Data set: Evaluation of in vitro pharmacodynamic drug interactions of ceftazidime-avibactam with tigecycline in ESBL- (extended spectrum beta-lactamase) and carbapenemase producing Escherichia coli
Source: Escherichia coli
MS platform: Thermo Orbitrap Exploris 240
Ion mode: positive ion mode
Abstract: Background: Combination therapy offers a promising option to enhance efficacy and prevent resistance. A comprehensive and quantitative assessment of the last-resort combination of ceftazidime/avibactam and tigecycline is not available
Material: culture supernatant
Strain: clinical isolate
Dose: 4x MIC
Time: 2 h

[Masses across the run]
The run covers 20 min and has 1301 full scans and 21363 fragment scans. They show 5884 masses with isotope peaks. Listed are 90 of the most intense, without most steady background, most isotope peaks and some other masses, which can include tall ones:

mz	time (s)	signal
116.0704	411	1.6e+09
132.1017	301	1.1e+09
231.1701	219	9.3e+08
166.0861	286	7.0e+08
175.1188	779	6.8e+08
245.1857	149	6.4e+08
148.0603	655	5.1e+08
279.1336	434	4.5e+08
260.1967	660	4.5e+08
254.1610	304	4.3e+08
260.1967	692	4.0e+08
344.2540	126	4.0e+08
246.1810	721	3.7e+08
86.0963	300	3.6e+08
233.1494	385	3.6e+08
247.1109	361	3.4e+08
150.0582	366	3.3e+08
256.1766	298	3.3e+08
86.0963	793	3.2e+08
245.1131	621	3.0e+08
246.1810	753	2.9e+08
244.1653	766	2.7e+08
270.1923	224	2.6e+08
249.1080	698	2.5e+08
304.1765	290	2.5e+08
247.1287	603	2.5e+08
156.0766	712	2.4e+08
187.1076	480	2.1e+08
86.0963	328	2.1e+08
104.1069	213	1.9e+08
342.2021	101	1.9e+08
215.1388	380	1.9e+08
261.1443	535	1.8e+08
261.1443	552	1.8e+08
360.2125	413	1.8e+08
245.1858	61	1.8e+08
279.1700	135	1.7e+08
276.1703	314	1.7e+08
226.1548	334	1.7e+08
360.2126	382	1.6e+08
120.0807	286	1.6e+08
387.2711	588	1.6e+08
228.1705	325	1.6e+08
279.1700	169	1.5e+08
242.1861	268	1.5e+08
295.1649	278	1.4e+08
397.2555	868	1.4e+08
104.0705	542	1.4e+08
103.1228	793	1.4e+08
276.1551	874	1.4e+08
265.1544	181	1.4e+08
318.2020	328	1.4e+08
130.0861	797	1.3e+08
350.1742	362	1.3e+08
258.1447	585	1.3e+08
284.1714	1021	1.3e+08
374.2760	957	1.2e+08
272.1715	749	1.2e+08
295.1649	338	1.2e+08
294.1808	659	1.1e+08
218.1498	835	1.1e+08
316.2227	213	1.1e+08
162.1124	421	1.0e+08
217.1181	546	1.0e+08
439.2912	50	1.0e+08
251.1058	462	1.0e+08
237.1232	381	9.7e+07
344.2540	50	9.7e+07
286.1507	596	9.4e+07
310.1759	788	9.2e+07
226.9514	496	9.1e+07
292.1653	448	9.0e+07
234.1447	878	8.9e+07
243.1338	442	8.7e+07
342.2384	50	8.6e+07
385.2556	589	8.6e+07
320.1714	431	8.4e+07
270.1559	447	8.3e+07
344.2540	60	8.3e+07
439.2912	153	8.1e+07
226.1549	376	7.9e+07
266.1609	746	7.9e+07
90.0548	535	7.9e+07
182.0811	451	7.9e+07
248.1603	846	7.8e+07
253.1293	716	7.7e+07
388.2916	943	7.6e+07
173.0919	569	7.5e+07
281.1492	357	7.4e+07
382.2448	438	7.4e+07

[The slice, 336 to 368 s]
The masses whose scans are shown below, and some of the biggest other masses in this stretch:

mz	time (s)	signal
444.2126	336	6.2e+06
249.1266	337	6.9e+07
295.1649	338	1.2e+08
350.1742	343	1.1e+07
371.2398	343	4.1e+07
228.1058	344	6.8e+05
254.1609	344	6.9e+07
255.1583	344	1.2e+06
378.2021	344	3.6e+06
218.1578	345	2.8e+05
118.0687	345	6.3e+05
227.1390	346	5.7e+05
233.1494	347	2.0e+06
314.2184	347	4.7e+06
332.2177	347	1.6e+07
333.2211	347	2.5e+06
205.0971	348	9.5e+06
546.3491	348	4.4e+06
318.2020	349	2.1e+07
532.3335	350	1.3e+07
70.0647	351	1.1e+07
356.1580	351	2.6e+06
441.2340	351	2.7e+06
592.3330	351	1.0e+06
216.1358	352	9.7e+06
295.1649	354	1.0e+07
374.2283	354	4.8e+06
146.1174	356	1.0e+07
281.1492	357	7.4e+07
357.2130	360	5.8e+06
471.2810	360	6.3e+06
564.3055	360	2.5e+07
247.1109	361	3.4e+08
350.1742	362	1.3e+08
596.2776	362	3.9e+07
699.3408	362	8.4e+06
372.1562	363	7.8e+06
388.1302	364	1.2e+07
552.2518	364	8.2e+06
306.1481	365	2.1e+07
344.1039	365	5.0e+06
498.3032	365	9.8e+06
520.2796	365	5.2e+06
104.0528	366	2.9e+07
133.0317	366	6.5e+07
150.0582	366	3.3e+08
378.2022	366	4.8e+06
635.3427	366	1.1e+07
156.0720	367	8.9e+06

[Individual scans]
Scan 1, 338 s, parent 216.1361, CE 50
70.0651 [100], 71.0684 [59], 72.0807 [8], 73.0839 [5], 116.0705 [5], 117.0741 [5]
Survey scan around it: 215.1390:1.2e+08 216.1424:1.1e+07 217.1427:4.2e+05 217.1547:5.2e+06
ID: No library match. No confident formula. By mass alone: 116.0705 C5H10NO2+, 72.0807 C4H10N+, 70.0651 C4H8N+. Often a marker: 70.0651 (proline immonium); isomers are possible. The spectrum may be mixed.

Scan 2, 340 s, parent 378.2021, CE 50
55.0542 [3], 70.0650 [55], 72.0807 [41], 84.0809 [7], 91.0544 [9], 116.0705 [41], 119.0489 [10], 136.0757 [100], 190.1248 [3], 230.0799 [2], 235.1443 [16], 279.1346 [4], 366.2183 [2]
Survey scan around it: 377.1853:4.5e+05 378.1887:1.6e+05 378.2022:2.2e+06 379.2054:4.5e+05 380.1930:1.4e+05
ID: C19H28N3O5+; most likely C19H27N3O5 as [M+H]+. No structure assigned. Confidence 0.97. Likely class: Carboxylic acids and derivatives.
Possible structures for C19H27N3O5 [M+H]+ (probability):
27% Val-Tyr-Pro, CC(C)C(N)C(=O)NC(Cc1ccc(O)cc1)C(=O)N1CCCC1C(=O)O
20% Tyr-Val-Pro, CC(C)C(NC(=O)C(N)Cc1ccc(O)cc1)C(=O)N1CCCC1C(=O)O
53% other
Peak assignments:
235.1443 C13H19N2O2+
136.0757 C8H10NO+
119.0489 C8H7O+
116.0705 C5H10NO2+
91.0544 C7H7+
84.0809 C5H10N+
72.0807 C4H10N+
70.0650 C4H8N+

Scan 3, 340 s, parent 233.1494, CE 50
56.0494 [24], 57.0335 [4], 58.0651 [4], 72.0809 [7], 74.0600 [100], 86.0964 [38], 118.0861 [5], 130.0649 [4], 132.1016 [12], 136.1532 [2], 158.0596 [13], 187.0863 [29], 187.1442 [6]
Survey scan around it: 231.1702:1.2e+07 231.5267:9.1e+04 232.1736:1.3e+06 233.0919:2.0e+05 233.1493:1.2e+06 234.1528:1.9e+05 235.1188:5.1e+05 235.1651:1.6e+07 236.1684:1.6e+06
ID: C10H21N2O4+; most likely C10H20N2O4 as [M+H]+. No structure assigned. Confidence 0.96. Likely class: Carboxylic acids and derivatives.
Peak assignments:
187.1442 C9H19N2O2+ (CH2O2 lost)
132.1016 C6H14NO2+
130.0649 C9H8N+
118.0861 C5H12NO2+
86.0964 C5H12N+
74.0600 C3H8NO+
72.0809 C4H10N+
58.0651 C3H8N+
56.0494 C3H6N+

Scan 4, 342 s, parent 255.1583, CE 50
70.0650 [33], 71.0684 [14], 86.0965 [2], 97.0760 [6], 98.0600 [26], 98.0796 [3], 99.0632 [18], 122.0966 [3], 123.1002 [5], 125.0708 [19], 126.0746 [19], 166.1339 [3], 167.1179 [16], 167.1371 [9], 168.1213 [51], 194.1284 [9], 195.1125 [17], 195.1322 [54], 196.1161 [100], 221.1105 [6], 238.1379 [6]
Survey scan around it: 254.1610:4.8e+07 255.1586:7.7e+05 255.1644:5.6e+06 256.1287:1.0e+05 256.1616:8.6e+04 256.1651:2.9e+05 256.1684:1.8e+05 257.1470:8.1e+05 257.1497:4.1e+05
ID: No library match. No confident formula. By mass alone: 97.0760 C5H9N2+, 70.0650 C4H8N+. Often a marker: 70.0650 (proline immonium); isomers are possible. The spectrum may be mixed.

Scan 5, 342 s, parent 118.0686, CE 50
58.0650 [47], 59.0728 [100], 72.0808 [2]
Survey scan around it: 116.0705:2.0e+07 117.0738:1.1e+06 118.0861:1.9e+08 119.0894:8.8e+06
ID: Best ion formula, uncertain: C5H12NS+. Confidence 0.59. The spectrum may be mixed.
Peak assignments:
58.0650 C3H8N+ (C2H4S lost)

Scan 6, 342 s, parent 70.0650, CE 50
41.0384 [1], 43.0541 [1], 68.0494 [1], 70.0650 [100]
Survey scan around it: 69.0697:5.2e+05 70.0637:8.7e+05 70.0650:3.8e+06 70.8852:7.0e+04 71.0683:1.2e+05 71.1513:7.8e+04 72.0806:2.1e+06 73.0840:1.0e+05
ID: Composition C4H8N+; not identified further. May be an in-source fragment. Confidence 0.99.
Peak assignments:
70.0650 C4H8N+ precursor
43.0541 C3H7+ (HCN lost)
41.0384 C3H5+ (CH3N lost)

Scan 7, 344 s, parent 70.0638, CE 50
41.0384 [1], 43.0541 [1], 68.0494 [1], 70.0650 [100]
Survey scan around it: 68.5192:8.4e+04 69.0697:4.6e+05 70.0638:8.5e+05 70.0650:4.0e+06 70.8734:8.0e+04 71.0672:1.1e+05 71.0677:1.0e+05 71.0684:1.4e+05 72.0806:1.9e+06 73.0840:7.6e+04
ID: Best ion formula, uncertain: C4H8N+. Confidence 0.88.
Peak assignments:
70.0650 C4H8N+ precursor
43.0541 C3H7+ (HCN lost)
41.0384 C3H5+ (CH3N lost)

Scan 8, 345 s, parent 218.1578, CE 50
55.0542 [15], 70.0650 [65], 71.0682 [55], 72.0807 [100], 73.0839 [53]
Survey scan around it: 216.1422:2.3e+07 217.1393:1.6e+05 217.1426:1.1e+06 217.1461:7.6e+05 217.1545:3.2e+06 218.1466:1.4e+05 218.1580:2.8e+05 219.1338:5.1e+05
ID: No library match. No confident formula. By mass alone: 72.0807 C4H10N+, 70.0650 C4H8N+, 55.0542 C4H7+. Often a marker: 70.0650 (proline immonium); isomers are possible.

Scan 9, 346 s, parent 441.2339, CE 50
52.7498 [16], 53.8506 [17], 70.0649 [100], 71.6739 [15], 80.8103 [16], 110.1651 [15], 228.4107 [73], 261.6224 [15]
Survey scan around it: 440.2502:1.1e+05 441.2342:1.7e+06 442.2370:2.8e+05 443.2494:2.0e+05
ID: Composition C20H33N4O7+; not identified further. A better scan would help confirm this. Much of the strong signal is not assigned to this ion.

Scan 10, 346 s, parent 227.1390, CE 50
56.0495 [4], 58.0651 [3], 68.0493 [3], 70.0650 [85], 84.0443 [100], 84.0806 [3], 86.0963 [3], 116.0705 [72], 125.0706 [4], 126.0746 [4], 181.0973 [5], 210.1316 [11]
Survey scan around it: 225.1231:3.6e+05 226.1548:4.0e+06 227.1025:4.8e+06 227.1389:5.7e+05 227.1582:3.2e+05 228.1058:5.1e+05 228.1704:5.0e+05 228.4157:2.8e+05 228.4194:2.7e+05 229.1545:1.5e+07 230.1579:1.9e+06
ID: C11H19N2O3+; most likely C11H18N2O3 as [M+H]+. No structure assigned. Confidence 0.87. Likely class: Carboxylic acids and derivatives. The spectrum may be mixed.
Peak assignments:
181.0973 C9H13N2O2+ (C2H6O lost)
125.0706 C6H9N2O+
116.0705 C5H10NO2+
84.0443 C4H6NO+
70.0650 C4H8N+

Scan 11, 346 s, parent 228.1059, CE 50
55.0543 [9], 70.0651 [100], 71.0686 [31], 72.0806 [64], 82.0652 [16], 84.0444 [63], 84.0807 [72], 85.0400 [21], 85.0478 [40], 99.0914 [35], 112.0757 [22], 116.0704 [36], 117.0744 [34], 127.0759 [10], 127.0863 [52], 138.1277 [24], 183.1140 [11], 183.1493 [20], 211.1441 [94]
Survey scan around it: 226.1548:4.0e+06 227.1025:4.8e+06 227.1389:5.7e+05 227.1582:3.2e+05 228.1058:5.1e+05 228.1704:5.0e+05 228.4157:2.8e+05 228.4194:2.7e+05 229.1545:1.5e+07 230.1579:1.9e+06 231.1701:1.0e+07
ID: Tentatively PyroGlu-Pro, O=C1CCC(C(=O)N2CCCC2C(=O)O)N1 or a related isomer (C10H14N2O4, [M+H]+). Confidence 0.54. Likely class: Carboxylic acids and derivatives. What was isolated is the M+1 isotope of that ion. The spectrum may be mixed.

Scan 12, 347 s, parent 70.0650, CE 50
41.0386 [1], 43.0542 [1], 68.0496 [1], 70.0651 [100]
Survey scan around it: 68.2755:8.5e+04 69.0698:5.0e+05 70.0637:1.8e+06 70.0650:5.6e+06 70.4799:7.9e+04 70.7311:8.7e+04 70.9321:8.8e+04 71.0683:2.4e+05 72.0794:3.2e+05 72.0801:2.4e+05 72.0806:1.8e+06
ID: Composition C4H8N+; not identified further. May be an in-source fragment. Confidence 0.99.
Peak assignments:
70.0651 C4H8N+ precursor
43.0542 C3H7+ (HCN lost)
41.0386 C3H5+ (CH3N lost)

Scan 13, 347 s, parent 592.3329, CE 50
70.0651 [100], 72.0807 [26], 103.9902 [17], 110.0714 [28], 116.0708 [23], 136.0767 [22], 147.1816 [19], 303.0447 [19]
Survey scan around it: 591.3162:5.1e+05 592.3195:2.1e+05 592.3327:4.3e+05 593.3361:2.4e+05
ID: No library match. No confident formula. By mass alone: 116.0708 C5H10NO2+, 110.0714 C5H8N3+, 72.0807 C4H10N+, 70.0651 C4H8N+. Often a marker: 110.0714 (histidine immonium), 70.0651 (proline immonium); isomers are possible.

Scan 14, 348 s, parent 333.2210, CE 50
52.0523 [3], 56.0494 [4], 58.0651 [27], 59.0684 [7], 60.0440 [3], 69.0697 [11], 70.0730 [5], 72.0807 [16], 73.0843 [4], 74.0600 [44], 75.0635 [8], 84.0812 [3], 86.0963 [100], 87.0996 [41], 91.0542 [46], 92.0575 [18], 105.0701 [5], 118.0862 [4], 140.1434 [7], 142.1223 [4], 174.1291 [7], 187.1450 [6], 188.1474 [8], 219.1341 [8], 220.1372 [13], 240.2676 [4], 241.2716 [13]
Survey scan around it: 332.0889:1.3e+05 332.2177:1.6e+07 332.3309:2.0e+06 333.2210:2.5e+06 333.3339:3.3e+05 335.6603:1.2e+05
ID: C15H30N3O5+; most likely C15H29N3O5 as [M+H]+. No structure assigned. What was isolated is the M+1 isotope of that ion. Confidence 0.92.

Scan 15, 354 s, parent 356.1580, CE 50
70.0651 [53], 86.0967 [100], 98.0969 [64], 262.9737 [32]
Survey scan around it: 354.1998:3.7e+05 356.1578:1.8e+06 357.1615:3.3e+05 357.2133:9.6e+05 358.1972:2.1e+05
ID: C14H27KN3O5+; most likely C14H27N3O5 as [M+K]+. No structure assigned. This ion alone may not settle the call. Confidence 0.92.
Peak assignments:
98.0969 C6H12N+
86.0967 C5H12N+
70.0651 C4H8N+

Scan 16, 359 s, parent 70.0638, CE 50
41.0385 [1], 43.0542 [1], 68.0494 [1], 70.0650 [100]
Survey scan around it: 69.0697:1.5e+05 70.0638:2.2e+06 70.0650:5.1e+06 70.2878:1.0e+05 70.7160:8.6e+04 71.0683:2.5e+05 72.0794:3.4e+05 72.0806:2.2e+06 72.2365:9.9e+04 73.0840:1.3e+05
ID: Best ion formula, uncertain: C4H8N+. Confidence 0.88.
Peak assignments:
70.0650 C4H8N+ precursor
43.0542 C3H7+ (HCN lost)
41.0385 C3H5+ (CH3N lost)

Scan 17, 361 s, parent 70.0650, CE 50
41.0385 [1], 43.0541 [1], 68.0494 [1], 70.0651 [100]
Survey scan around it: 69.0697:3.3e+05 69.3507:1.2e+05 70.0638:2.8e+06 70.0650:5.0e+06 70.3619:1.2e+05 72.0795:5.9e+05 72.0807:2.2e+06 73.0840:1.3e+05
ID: Composition C4H8N+; not identified further. May be an in-source fragment. Confidence 0.99.
Peak assignments:
70.0651 C4H8N+ precursor
43.0541 C3H7+ (HCN lost)
41.0385 C3H5+ (CH3N lost)

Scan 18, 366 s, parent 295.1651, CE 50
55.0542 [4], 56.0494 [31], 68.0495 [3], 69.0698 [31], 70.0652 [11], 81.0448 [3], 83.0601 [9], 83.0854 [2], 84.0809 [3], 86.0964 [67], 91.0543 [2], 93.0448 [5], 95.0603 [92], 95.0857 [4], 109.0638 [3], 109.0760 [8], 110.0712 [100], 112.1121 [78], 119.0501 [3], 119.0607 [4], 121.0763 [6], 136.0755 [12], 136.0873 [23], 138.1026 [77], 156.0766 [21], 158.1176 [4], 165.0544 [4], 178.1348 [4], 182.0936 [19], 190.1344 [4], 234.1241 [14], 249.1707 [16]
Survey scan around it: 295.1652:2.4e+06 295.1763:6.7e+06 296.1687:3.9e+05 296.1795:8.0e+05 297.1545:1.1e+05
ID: Composition C15H23N2O4+; not identified further. Confidence 1.00. Likely class: Carboxylic acids and derivatives. The spectrum may be mixed.
Peak assignments:
234.1241 C14H18O3+•
182.0936 C10H14O3+•
136.0873 C9H12O+•
136.0755 C8H10NO+
121.0763 C7H9N2+
112.1121 C7H14N+
109.0760 C6H9N2+
95.0603 C5H7N2+
93.0448 C5H5N2+
86.0964 C5H12N+
83.0601 C4H7N2+
70.0652 C4H8N+
69.0698 C5H9+
56.0494 C3H6N+

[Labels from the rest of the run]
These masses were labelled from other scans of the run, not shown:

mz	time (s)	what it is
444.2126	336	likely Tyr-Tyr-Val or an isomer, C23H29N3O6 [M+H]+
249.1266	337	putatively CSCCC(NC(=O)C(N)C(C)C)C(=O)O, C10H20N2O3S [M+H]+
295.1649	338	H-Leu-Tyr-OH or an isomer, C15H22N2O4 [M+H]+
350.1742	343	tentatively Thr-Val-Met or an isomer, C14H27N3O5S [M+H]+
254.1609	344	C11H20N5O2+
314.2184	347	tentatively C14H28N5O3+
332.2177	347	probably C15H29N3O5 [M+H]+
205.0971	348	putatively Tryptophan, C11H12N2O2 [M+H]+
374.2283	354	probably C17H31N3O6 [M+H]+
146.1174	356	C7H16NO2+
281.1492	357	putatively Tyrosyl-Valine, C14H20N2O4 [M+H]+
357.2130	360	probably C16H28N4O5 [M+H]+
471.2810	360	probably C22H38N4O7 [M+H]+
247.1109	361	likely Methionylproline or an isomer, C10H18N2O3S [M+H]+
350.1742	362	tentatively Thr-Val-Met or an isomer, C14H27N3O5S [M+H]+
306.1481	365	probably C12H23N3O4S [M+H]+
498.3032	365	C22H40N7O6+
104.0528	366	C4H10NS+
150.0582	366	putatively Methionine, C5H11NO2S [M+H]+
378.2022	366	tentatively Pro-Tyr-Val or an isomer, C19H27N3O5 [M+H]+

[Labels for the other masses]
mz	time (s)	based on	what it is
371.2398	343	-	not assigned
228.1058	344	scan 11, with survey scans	probably an isotope peak of 227.1024
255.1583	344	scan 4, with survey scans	probably an isotope peak of 254.1609
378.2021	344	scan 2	probably C19H27N3O5 [M+H]+
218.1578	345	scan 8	not assigned
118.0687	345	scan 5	tentatively C5H12NS+ (the spectrum may be mixed)
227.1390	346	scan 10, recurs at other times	probably C11H18N2O3 [M+H]+ (the spectrum may be mixed) (perhaps background, or a peak's tail)
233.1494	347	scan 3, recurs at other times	probably C10H20N2O4 [M+H]+ (perhaps background, or a peak's tail)
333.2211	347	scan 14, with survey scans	probably an isotope peak of 332.2177
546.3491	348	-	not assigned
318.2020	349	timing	probably [M+H]+ of the molecule that gives 356.1580 (C14H27N3O5)
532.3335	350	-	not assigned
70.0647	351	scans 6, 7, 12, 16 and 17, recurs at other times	C4H8N+ (perhaps background, or a peak's tail)
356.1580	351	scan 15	probably C14H27N3O5 [M+K]+
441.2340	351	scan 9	probably C20H33N4O7+ (the spectrum may be mixed)
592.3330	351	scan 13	not assigned
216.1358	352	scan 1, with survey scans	probably an isotope peak of 215.1387
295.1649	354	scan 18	C15H23N2O4+ (the spectrum may be mixed)
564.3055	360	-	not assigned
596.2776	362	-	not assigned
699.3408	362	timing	probably [2M+H]+ of the molecule that gives 350.1742 (tentatively Thr-Val-Met or an isomer)
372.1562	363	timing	probably [M+Na]+ of the molecule that gives 350.1742 (tentatively Thr-Val-Met or an isomer)
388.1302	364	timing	probably [M+K]+ of the molecule that gives 350.1742 (tentatively Thr-Val-Met or an isomer)
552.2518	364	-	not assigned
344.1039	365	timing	probably [M+K]+ of the molecule that gives 306.1481 (C12H23N3O4S)
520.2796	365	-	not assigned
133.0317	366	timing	probably [M+H-NH3]+ of the molecule that gives 150.0582 (putatively Methionine)
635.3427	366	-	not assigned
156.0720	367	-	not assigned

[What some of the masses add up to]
- At 351 s, 2 masses probably come from one molecule, C14H27N3O5: 356.1580 [M+K]+ and 318.2020 [M+H]+.
- At 362 s, 4 masses probably come from one molecule, tentatively Thr-Val-Met or an isomer (C14H27N3O5S): 350.1742 [M+H]+, 372.1562 [M+Na]+, 388.1302 [M+K]+ and 699.3408 [2M+H]+.
- At 365 s, 2 masses probably come from one molecule, C12H23N3O4S: 306.1481 [M+H]+ and 344.1039 [M+K]+.
- At 366 s, 2 masses probably come from one molecule, putatively Methionine (C5H11NO2S): 150.0582 [M+H]+ and 133.0317 [M+H-NH3]+.